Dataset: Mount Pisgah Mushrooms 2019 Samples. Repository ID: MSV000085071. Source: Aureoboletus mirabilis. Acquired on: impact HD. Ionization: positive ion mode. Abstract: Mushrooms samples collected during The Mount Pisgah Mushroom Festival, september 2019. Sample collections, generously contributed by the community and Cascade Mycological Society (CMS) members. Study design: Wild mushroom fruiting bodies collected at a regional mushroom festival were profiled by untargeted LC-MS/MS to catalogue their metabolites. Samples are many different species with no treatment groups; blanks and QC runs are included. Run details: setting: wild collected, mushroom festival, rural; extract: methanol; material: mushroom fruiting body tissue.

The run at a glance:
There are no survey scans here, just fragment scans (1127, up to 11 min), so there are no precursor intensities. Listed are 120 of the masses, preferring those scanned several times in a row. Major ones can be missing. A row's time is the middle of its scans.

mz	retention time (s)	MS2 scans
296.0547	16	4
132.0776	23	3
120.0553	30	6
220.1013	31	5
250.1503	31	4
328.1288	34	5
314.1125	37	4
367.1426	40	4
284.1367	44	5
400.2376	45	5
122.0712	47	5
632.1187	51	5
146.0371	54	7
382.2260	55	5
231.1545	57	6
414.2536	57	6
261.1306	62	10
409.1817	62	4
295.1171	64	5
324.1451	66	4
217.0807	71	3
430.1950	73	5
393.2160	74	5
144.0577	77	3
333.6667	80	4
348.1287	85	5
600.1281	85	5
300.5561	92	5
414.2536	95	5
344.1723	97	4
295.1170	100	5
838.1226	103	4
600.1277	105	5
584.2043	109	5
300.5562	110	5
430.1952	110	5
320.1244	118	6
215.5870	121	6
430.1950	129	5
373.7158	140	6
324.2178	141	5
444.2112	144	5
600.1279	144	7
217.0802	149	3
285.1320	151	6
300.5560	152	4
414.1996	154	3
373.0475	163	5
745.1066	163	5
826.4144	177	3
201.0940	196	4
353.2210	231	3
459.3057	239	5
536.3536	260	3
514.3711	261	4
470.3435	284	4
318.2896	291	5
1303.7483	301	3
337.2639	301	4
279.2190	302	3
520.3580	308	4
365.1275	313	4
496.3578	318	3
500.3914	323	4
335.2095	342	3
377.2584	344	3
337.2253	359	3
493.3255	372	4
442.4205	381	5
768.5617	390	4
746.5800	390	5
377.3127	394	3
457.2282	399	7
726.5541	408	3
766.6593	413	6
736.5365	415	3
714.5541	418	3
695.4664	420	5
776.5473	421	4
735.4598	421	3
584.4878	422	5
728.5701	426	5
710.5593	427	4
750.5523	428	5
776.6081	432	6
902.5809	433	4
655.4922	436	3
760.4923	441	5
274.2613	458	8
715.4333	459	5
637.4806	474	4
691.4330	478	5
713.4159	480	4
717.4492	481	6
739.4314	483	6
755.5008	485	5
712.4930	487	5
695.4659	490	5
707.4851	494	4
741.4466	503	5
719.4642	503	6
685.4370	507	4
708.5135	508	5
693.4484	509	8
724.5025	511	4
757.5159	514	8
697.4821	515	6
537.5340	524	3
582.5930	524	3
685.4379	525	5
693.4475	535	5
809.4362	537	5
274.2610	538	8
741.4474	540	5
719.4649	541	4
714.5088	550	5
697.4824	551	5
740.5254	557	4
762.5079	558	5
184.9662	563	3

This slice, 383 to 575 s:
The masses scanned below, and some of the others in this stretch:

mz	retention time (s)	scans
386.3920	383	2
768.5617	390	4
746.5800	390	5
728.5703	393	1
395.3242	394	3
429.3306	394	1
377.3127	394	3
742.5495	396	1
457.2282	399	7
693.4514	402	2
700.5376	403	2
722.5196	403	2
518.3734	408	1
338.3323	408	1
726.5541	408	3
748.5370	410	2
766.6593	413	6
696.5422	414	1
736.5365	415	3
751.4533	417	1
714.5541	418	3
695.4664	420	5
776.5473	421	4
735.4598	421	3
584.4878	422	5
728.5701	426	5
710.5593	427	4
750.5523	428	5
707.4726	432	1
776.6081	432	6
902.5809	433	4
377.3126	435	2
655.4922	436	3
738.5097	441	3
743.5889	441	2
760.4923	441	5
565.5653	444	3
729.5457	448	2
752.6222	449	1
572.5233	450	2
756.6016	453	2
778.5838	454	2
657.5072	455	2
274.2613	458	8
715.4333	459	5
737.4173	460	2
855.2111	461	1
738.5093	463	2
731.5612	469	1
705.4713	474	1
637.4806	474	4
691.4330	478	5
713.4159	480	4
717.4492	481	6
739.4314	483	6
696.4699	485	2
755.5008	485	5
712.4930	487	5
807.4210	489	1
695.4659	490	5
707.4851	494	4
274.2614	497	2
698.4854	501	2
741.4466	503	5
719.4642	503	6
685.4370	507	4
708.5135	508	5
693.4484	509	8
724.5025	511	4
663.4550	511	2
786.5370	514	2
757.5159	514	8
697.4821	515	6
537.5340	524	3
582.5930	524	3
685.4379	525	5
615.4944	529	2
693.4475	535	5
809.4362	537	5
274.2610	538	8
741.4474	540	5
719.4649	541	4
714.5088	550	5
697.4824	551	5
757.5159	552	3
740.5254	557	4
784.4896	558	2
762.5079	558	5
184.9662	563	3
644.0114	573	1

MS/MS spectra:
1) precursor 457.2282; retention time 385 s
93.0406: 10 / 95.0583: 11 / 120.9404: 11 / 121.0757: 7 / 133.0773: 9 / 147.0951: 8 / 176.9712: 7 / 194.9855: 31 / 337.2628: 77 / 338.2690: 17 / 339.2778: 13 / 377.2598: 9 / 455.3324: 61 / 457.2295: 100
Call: Neutral losses: HPO3 to 377.2598. Small ions: 121.0757 C7H9N2+. No confident formula. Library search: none.

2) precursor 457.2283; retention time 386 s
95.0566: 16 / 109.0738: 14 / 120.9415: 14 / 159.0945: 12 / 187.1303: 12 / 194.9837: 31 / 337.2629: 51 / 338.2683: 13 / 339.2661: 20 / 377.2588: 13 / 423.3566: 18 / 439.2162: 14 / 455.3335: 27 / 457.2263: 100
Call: Neutral losses: H2O to 439.2162. No confident formula. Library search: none.

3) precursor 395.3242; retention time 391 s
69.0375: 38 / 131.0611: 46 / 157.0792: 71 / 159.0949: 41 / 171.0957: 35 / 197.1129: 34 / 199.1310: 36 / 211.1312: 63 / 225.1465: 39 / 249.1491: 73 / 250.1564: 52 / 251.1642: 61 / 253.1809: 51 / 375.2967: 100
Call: No confident formula. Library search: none.

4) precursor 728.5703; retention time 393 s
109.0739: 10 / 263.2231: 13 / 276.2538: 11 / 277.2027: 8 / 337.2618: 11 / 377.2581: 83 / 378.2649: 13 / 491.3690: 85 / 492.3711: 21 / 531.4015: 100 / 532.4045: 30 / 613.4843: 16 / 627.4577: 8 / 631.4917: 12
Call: Best ion formula, uncertain: C41H78NO9+. This scan alone may not settle the call. Some main peaks are unassigned, so the spectrum may be mixed.

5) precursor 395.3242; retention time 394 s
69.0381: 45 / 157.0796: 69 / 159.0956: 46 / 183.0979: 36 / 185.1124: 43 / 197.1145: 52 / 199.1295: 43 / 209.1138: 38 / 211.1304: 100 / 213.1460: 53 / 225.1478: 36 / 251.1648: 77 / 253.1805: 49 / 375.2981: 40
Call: No confident formula. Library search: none.

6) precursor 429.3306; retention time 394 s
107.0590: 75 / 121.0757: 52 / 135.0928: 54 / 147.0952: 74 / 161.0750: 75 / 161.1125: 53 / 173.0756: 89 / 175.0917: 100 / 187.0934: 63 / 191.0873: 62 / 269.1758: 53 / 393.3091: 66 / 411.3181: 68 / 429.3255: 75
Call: Neutral losses: H2O to 411.3181, 2 H2O to 393.3091. Small ions: 121.0757 C7H9N2+. No confident formula. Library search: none.

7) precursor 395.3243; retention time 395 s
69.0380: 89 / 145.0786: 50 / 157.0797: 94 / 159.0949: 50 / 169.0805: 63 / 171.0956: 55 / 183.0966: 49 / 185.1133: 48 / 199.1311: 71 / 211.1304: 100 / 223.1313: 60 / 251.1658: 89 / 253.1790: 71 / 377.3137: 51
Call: Neutral losses: H2O to 377.3137. No confident formula. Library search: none.

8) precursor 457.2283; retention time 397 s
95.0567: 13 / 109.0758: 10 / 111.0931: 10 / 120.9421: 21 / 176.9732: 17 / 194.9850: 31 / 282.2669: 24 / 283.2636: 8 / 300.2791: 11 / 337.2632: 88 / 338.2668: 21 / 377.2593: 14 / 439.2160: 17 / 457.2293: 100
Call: Neutral losses: H2O to 439.2160, HPO3 to 377.2593. Small ions: 109.0758 C6H9N2+. No confident formula. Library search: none.

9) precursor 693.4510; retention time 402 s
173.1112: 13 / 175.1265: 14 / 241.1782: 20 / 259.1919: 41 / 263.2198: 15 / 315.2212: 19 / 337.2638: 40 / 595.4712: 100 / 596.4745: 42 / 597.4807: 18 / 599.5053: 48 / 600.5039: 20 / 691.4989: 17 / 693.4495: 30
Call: Best ion formula, uncertain: C39H66O8P+. This scan alone may not settle the call.

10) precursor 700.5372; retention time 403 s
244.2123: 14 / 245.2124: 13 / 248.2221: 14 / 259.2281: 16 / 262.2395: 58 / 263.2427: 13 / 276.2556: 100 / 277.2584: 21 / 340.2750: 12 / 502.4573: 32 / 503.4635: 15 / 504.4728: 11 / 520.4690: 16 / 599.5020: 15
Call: Best ion formula, uncertain: C39H74NO9+.

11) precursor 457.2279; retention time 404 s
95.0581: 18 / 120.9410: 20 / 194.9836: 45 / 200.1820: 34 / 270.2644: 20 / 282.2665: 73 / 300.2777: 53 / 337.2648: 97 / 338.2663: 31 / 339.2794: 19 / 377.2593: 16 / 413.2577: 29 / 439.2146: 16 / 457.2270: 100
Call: Neutral losses: H2O to 439.2146, HPO3 to 377.2593. No confident formula. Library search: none.

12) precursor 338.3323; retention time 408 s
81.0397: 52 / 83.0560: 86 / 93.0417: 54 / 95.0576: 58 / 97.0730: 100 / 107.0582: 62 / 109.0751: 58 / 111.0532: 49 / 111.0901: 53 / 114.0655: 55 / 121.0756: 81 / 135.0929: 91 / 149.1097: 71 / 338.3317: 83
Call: Small ions: 121.0756 C7H9N2+, 114.0655 C4H8N3O+. No confident formula. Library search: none.

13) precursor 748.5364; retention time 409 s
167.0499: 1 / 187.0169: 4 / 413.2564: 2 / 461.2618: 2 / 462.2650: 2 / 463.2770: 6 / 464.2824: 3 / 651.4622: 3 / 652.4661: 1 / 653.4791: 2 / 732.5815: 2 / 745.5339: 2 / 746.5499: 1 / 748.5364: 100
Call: Probably HexCer 35:3;O3, C41H75NO9, as [M+Na]+. This ion alone may not settle the call. (p = 0.75).
Assigned peaks:
- 167.0499 C12H7O+
- 462.2650 C20H41NNaO9+
- 464.2824 C20H43NNaO9+
- 653.4791 C41H65O6+
- 748.5364 C41H75NNaO9+ precursor

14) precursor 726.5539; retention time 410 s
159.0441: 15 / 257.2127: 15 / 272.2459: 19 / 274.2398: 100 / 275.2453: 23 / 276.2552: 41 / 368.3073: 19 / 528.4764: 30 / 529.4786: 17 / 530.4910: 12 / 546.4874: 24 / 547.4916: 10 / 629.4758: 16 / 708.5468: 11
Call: Comes out with scan 13, and together they fit one molecule, C41H75NO9, as [M+Na]+ there and [M+H]+ here. That would make the ion C41H76NO9+.

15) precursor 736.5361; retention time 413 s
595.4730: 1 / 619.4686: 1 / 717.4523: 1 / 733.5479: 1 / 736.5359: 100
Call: A weak lead: HexCer 34:2;O3, C40H75NO9, [M+Na]+. This ion alone may not settle the call. (p = 0.70).
Assigned peaks:
- 595.4730 C39H63O4+
- 736.5359 C40H75NNaO9+ precursor

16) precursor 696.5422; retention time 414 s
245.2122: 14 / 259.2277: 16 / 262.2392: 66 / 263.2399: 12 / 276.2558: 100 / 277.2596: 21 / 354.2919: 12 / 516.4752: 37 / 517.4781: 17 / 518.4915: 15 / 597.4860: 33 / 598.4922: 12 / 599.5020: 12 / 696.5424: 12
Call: Best ion formula, uncertain: C40H74NO8+. This ion alone may not settle the call.

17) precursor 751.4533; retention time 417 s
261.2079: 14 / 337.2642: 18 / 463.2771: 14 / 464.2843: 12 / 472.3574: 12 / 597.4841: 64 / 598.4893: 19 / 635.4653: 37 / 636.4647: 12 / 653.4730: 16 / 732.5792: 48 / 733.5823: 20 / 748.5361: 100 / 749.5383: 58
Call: Best ion formula, uncertain: C39H69NaO10P+.

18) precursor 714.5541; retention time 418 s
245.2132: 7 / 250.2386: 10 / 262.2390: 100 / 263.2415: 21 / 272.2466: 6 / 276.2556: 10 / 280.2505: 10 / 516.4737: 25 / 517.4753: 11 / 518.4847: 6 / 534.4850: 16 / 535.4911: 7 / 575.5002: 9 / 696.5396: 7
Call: Appears at about the same time as scan 15, and the two masses fit one molecule, C40H75NO9, as [M+Na]+ there and [M+H]+ here. The ion is then C40H76NO9+.
Assigned peaks:
- 262.2390 C14H32NO3+
- 575.5002 C37H67O4+
- 696.5396 C40H74NO8+ (H2O lost)

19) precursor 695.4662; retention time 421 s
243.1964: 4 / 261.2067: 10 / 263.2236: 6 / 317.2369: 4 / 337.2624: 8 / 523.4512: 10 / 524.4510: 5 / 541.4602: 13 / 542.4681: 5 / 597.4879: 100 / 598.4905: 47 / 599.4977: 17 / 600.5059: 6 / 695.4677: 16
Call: Best ion formula, uncertain: C39H68O8P+. (p = 0.60).
Assigned peaks:
- 243.1964 C14H27O3+
- 261.2067 C14H29O4+
- 541.4602 C36H61O3+
- 597.4879 C39H65O4+ (H3PO4 lost)

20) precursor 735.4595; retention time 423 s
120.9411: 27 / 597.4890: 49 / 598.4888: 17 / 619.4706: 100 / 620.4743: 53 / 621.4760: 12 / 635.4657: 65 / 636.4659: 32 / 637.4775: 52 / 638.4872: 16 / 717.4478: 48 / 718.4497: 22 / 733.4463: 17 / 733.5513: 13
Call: Best ion formula, uncertain: C39H69NaO9P+. This scan alone may not settle the call.

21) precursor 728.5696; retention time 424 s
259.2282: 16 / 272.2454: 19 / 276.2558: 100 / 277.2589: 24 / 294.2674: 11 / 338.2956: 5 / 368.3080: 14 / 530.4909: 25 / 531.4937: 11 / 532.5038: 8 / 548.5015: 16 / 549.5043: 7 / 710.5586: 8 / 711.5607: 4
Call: Best ion formula, uncertain: C41H78NO9+. This scan alone may not settle the call.

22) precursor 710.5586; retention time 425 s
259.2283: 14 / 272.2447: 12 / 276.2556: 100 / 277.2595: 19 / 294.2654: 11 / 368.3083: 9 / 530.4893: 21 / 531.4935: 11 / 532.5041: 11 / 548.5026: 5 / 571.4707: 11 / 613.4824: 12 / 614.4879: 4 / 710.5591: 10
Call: Best ion formula, uncertain: C41H76NO8+. This scan alone may not settle the call.

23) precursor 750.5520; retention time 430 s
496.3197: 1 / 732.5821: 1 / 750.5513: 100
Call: Best ion formula, uncertain: C41H77NNaO9+. This scan alone may not settle the call.

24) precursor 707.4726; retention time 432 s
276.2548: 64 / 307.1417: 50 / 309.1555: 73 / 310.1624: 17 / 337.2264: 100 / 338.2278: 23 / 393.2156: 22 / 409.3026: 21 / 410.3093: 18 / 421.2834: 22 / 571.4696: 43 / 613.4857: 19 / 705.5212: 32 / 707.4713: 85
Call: No confident formula. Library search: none.

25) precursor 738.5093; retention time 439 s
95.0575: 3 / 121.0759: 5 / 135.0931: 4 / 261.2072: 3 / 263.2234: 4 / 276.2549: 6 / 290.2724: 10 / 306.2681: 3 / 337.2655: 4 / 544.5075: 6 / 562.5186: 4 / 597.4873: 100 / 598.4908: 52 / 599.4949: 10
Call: Lipid: PE 36:5 (C41H72NO8P, [M+H]+).
Assigned peaks:
- 276.2549 C15H34NO3+
- 544.5075 C36H66NO2+
- 597.4873 C39H65O4+

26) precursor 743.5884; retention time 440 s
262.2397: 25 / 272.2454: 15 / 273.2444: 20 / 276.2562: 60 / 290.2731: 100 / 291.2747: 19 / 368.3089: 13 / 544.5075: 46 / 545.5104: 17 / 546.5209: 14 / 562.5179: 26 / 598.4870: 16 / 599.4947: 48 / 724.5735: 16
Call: Best ion formula, uncertain: C42H80NO9+. The selected precursor is its M+1 isotope peak.

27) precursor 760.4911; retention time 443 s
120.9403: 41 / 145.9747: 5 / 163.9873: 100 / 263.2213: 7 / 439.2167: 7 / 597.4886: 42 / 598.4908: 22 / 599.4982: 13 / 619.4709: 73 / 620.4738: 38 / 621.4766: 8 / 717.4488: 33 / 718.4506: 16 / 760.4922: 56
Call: Appears at about the same time as scan 25, and together they fit one molecule, C41H72NO8P, as [M+H]+ there and [M+Na]+ here. Probably PE 36:5, C41H72NO8P, as [M+Na]+. This ion alone may not settle the call. (p = 0.79).
Assigned peaks:
- 263.2213 C14H31O4+
- 717.4488 C39H67NaO8P+ (C2H5N lost)
- 760.4922 C41H72NNaO8P+ precursor

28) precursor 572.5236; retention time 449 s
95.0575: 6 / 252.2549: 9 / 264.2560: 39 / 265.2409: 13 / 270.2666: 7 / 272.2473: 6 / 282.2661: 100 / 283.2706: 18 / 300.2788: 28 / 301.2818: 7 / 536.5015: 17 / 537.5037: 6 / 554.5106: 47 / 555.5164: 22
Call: Neutral losses: H2O to 554.5106, 2 H2O to 536.5015. No confident formula. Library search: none.

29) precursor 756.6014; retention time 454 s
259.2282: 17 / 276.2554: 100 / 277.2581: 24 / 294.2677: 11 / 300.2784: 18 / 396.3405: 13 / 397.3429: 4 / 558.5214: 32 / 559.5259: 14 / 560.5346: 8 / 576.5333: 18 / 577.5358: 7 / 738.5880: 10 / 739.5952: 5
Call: Best ion formula, uncertain: C43H82NO9+. This scan alone may not settle the call.

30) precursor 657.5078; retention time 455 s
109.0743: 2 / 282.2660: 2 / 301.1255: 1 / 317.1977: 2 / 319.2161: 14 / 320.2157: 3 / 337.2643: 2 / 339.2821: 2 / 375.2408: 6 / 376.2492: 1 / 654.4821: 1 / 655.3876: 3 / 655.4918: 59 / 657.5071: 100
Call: Best ion formula, uncertain: C39H70NaO6+. This spectrum alone may not be enough to confirm it.

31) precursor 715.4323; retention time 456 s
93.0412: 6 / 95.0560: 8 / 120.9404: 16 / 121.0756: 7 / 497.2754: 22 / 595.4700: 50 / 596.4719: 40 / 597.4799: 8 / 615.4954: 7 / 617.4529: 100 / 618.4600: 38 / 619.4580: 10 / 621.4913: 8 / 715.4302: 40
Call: Best ion formula, uncertain: C39H65NaO8P+. (p = 0.54).
Assigned peaks:
- 595.4700 C37H64NaO4+
- 617.4529 C39H62NaO4+ (H3PO4 lost)
- 618.4600 C39H63NaO4+•
- 715.4302 C39H65NaO8P+ precursor

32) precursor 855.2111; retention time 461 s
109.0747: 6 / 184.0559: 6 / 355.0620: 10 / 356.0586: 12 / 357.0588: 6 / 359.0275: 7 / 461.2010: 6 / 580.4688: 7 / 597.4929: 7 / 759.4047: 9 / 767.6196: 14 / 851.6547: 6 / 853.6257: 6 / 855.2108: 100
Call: Best ion formula, uncertain: C42H40NaO18+.

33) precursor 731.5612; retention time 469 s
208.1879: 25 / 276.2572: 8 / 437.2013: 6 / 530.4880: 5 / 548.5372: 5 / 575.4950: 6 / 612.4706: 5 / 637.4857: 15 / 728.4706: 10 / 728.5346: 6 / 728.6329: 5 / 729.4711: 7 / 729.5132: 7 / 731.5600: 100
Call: No confident formula. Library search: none.

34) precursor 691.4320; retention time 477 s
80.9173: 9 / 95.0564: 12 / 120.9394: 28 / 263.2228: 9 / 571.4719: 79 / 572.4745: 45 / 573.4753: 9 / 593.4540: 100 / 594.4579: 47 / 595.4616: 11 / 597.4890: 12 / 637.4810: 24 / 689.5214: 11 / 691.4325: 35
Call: Probably PA 34:4, C37H65O8P, as [M+Na]+. (p = 0.85).
Assigned peaks:
- 263.2228 C14H31O4+
- 571.4719 C35H64NaO4+
- 593.4540 C37H62NaO4+ (H3PO4 lost)
- 691.4325 C37H65NaO8P+ precursor

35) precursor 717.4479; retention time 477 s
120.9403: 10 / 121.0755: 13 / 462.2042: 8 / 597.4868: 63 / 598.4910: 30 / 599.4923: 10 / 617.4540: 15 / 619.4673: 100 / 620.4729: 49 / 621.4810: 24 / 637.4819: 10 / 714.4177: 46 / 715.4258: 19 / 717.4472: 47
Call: Probably PA 36:5, C39H67O8P, as [M+Na]+. (p = 0.80).
Assigned peaks:
- 597.4868 C37H66NaO4+
- 619.4673 C39H64NaO4+ (H3PO4 lost)
- 637.4819 C39H66NaO5+ (HPO3 lost)
- 717.4472 C39H67NaO8P+ precursor

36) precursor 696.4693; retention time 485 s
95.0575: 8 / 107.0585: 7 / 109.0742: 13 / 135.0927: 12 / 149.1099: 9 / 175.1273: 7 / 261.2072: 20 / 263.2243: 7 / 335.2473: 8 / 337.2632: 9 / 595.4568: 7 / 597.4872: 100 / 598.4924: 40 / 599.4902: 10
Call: A weak lead: PA 34:2, C37H69O8P, [M+Na]+. The selected precursor is its M+1 isotope peak. (p = 0.69)

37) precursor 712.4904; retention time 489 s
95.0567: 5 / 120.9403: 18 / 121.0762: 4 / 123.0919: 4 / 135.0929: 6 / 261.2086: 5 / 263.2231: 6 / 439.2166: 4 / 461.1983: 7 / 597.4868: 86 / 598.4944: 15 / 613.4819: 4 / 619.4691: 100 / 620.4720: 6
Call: Best ion formula, uncertain: C39H71NO8P+. (p = 0.86). Likely class: Glycerophospholipids.
Assigned peaks:
- 263.2231 C14H31O4+
- 598.4944 C35H69NO4P+
- 613.4819 C39H65O5+
- 619.4691 C34H68O7P+ (C5H3NO lost)

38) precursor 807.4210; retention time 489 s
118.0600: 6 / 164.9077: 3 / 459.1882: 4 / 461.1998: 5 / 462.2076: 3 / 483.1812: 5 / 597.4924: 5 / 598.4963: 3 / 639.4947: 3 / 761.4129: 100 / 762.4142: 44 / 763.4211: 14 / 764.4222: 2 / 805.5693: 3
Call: Best ion formula, uncertain: C44H55N8O7+. (p = 0.60).
Assigned peaks:
- 761.4129 C43H53N8O5+ (CH2O2 lost)

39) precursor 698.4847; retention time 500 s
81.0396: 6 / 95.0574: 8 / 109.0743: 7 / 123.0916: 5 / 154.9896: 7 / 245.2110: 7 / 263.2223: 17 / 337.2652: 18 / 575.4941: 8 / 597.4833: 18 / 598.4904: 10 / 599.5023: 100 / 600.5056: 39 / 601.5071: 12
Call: Probably PA 36:4, C39H69O8P, as [M+H]+. The selected precursor is its M+1 isotope peak. (p = 0.85)

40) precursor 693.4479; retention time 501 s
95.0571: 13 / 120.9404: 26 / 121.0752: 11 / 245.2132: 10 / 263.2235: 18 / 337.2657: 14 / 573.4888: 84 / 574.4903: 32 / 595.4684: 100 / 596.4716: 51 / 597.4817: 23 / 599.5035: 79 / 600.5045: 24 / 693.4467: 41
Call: Ion C37H67NaO8P+, likely [M+Na]+ of C37H67O8P; structure open.

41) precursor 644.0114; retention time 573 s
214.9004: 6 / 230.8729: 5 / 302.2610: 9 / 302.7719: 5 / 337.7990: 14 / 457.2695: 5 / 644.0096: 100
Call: Reads as inorganic or metal-containing ion. (p = 0.65)

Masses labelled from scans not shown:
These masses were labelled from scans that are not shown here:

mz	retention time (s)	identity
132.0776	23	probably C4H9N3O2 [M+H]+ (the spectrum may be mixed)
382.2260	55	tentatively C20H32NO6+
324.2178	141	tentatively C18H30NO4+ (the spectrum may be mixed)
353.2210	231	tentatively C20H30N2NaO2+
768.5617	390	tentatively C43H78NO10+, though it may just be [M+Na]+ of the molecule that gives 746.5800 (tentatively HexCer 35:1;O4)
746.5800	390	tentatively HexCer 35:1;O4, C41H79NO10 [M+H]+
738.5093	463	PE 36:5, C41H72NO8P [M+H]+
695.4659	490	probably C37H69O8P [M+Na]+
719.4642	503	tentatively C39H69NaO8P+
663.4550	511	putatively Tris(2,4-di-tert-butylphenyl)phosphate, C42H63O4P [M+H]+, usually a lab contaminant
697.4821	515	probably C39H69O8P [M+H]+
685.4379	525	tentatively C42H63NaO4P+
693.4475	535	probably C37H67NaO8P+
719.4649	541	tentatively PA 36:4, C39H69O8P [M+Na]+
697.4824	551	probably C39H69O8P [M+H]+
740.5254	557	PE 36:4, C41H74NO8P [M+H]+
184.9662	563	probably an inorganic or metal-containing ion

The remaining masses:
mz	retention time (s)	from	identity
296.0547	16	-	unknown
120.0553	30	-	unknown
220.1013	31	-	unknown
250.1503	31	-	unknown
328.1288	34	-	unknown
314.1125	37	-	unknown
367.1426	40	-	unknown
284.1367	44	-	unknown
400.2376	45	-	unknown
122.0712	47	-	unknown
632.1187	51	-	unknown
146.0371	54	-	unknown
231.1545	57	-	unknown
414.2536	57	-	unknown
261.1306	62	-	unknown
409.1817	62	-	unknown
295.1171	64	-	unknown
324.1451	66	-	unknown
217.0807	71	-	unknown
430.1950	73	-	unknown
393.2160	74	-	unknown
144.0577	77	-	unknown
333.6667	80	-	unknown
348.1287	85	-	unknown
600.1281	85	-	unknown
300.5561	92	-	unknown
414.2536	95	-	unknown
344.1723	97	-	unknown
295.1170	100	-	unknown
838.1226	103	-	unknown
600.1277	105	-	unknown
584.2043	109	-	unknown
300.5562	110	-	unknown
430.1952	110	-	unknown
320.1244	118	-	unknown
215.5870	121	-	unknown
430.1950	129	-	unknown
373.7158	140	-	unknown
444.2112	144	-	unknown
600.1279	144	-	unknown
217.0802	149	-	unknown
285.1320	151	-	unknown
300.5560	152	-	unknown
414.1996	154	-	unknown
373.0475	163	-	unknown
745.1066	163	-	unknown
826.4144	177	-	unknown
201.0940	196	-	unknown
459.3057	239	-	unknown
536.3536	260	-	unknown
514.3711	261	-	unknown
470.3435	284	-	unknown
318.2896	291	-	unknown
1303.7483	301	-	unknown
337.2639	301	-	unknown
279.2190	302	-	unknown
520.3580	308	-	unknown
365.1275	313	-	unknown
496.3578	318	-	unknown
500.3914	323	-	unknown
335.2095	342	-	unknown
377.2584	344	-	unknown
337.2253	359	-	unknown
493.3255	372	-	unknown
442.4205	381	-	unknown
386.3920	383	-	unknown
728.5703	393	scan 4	tentatively C41H78NO9+ (the spectrum may be mixed)
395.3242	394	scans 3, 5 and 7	unknown
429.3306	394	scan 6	unknown
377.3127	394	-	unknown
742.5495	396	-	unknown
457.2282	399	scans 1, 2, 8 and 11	unknown
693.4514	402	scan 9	tentatively C39H66O8P+
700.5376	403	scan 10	tentatively C39H74NO9+
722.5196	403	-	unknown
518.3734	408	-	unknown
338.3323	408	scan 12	unknown
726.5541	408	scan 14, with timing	probably [M+H]+ of the molecule that gives 748.5370 (likely HexCer 35:3;O3)
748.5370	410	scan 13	likely HexCer 35:3;O3, C41H75NO9 [M+Na]+
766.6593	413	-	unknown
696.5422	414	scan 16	tentatively C40H74NO8+
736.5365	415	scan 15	tentatively HexCer 34:2;O3, C40H75NO9 [M+Na]+
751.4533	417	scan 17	tentatively C39H69NaO10P+
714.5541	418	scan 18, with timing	probably [M+H]+ of the molecule that gives 736.5365 (tentatively HexCer 34:2;O3)
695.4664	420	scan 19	tentatively C39H68O8P+
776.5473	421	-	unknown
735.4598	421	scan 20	tentatively C39H69NaO9P+
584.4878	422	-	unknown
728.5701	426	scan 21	tentatively C41H78NO9+
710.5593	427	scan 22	tentatively C41H76NO8+
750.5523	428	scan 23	tentatively C41H77NNaO9+
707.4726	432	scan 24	unknown
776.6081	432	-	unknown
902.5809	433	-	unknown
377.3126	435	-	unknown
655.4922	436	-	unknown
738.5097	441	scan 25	PE 36:5, C41H72NO8P [M+H]+
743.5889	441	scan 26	perhaps an isotope peak of C42H80NO9+
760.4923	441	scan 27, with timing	probably [M+Na]+ of the molecule that gives 738.5097 (PE 36:5)
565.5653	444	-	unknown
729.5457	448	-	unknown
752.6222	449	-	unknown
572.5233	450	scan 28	unknown
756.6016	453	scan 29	tentatively C43H82NO9+
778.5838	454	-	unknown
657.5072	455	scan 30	tentatively C39H70NaO6+
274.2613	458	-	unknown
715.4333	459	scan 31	tentatively C39H65NaO8P+
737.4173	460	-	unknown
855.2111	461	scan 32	tentatively C42H40NaO18+
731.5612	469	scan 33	unknown
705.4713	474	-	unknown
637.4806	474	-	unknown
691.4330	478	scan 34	likely PA 34:4, C37H65O8P [M+Na]+
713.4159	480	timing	probably [M+2Na-H]+ of the molecule that gives 691.4330 (likely PA 34:4)
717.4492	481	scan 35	likely PA 36:5, C39H67O8P [M+Na]+
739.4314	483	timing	probably [M+2Na-H]+ of the molecule that gives 717.4492 (likely PA 36:5)
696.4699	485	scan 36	perhaps an isotope peak of C37H69NaO8P+
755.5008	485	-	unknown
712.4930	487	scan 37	tentatively C39H71NO8P+
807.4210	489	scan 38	tentatively C44H55N8O7+
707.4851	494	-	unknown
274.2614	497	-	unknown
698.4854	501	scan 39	perhaps an isotope peak of C39H70O8P+
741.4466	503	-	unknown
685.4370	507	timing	probably [M+Na]+ of the molecule that gives 663.4550 (putatively Tris(2,4-di-tert-butylphenyl)phosphate), usually a lab contaminant
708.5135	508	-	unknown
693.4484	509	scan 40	probably C37H67O8P [M+Na]+
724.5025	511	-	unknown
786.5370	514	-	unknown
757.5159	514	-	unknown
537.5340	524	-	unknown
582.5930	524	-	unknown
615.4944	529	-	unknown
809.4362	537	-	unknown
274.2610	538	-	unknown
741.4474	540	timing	probably [M+2Na-H]+ of the molecule that gives 719.4649 (tentatively PA 36:4)
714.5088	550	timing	probably [M+NH4]+ of the molecule that gives 697.4824 (C39H69O8P)
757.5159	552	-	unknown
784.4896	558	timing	probably [M+2Na-H]+ of the molecule that gives 740.5254 (PE 36:4)
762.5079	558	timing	probably [M+Na]+ of the molecule that gives 740.5254 (PE 36:4)
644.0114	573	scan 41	probably an inorganic or metal-containing ion

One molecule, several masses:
- At 410 s, 2 masses probably come from one molecule, likely HexCer 35:3;O3 (C41H75NO9): 748.5370 [M+Na]+ and 726.5541 [M+H]+.
- At 415 s, 2 masses probably come from one molecule, tentatively HexCer 34:2;O3 (C40H75NO9): 736.5365 [M+Na]+ and 714.5541 [M+H]+.
- At 441 s, 2 masses probably come from one molecule, PE 36:5 (C41H72NO8P): 738.5097 [M+H]+ and 760.4923 [M+Na]+.
- At 478 s, 2 masses probably come from one molecule, likely PA 34:4 (C37H65O8P): 691.4330 [M+Na]+ and 713.4159 [M+2Na-H]+.
- At 481 s, 2 masses probably come from one molecule, likely PA 36:5 (C39H67O8P): 717.4492 [M+Na]+ and 739.4314 [M+2Na-H]+.
- At 511 s, 2 masses probably come from one molecule, putatively Tris(2,4-di-tert-butylphenyl)phosphate (C42H63O4P), usually a lab contaminant: 663.4550 [M+H]+ and 685.4370 [M+Na]+.
- At 541 s, 2 masses probably come from one molecule, tentatively PA 36:4 (C39H69O8P): 719.4649 [M+Na]+ and 741.4474 [M+2Na-H]+.
- At 551 s, 2 masses probably come from one molecule, C39H69O8P: 697.4824 [M+H]+ and 714.5088 [M+NH4]+.
- At 557 s, 3 masses probably come from one molecule, PE 36:4 (C41H74NO8P): 740.5254 [M+H]+, 762.5079 [M+Na]+ and 784.4896 [M+2Na-H]+.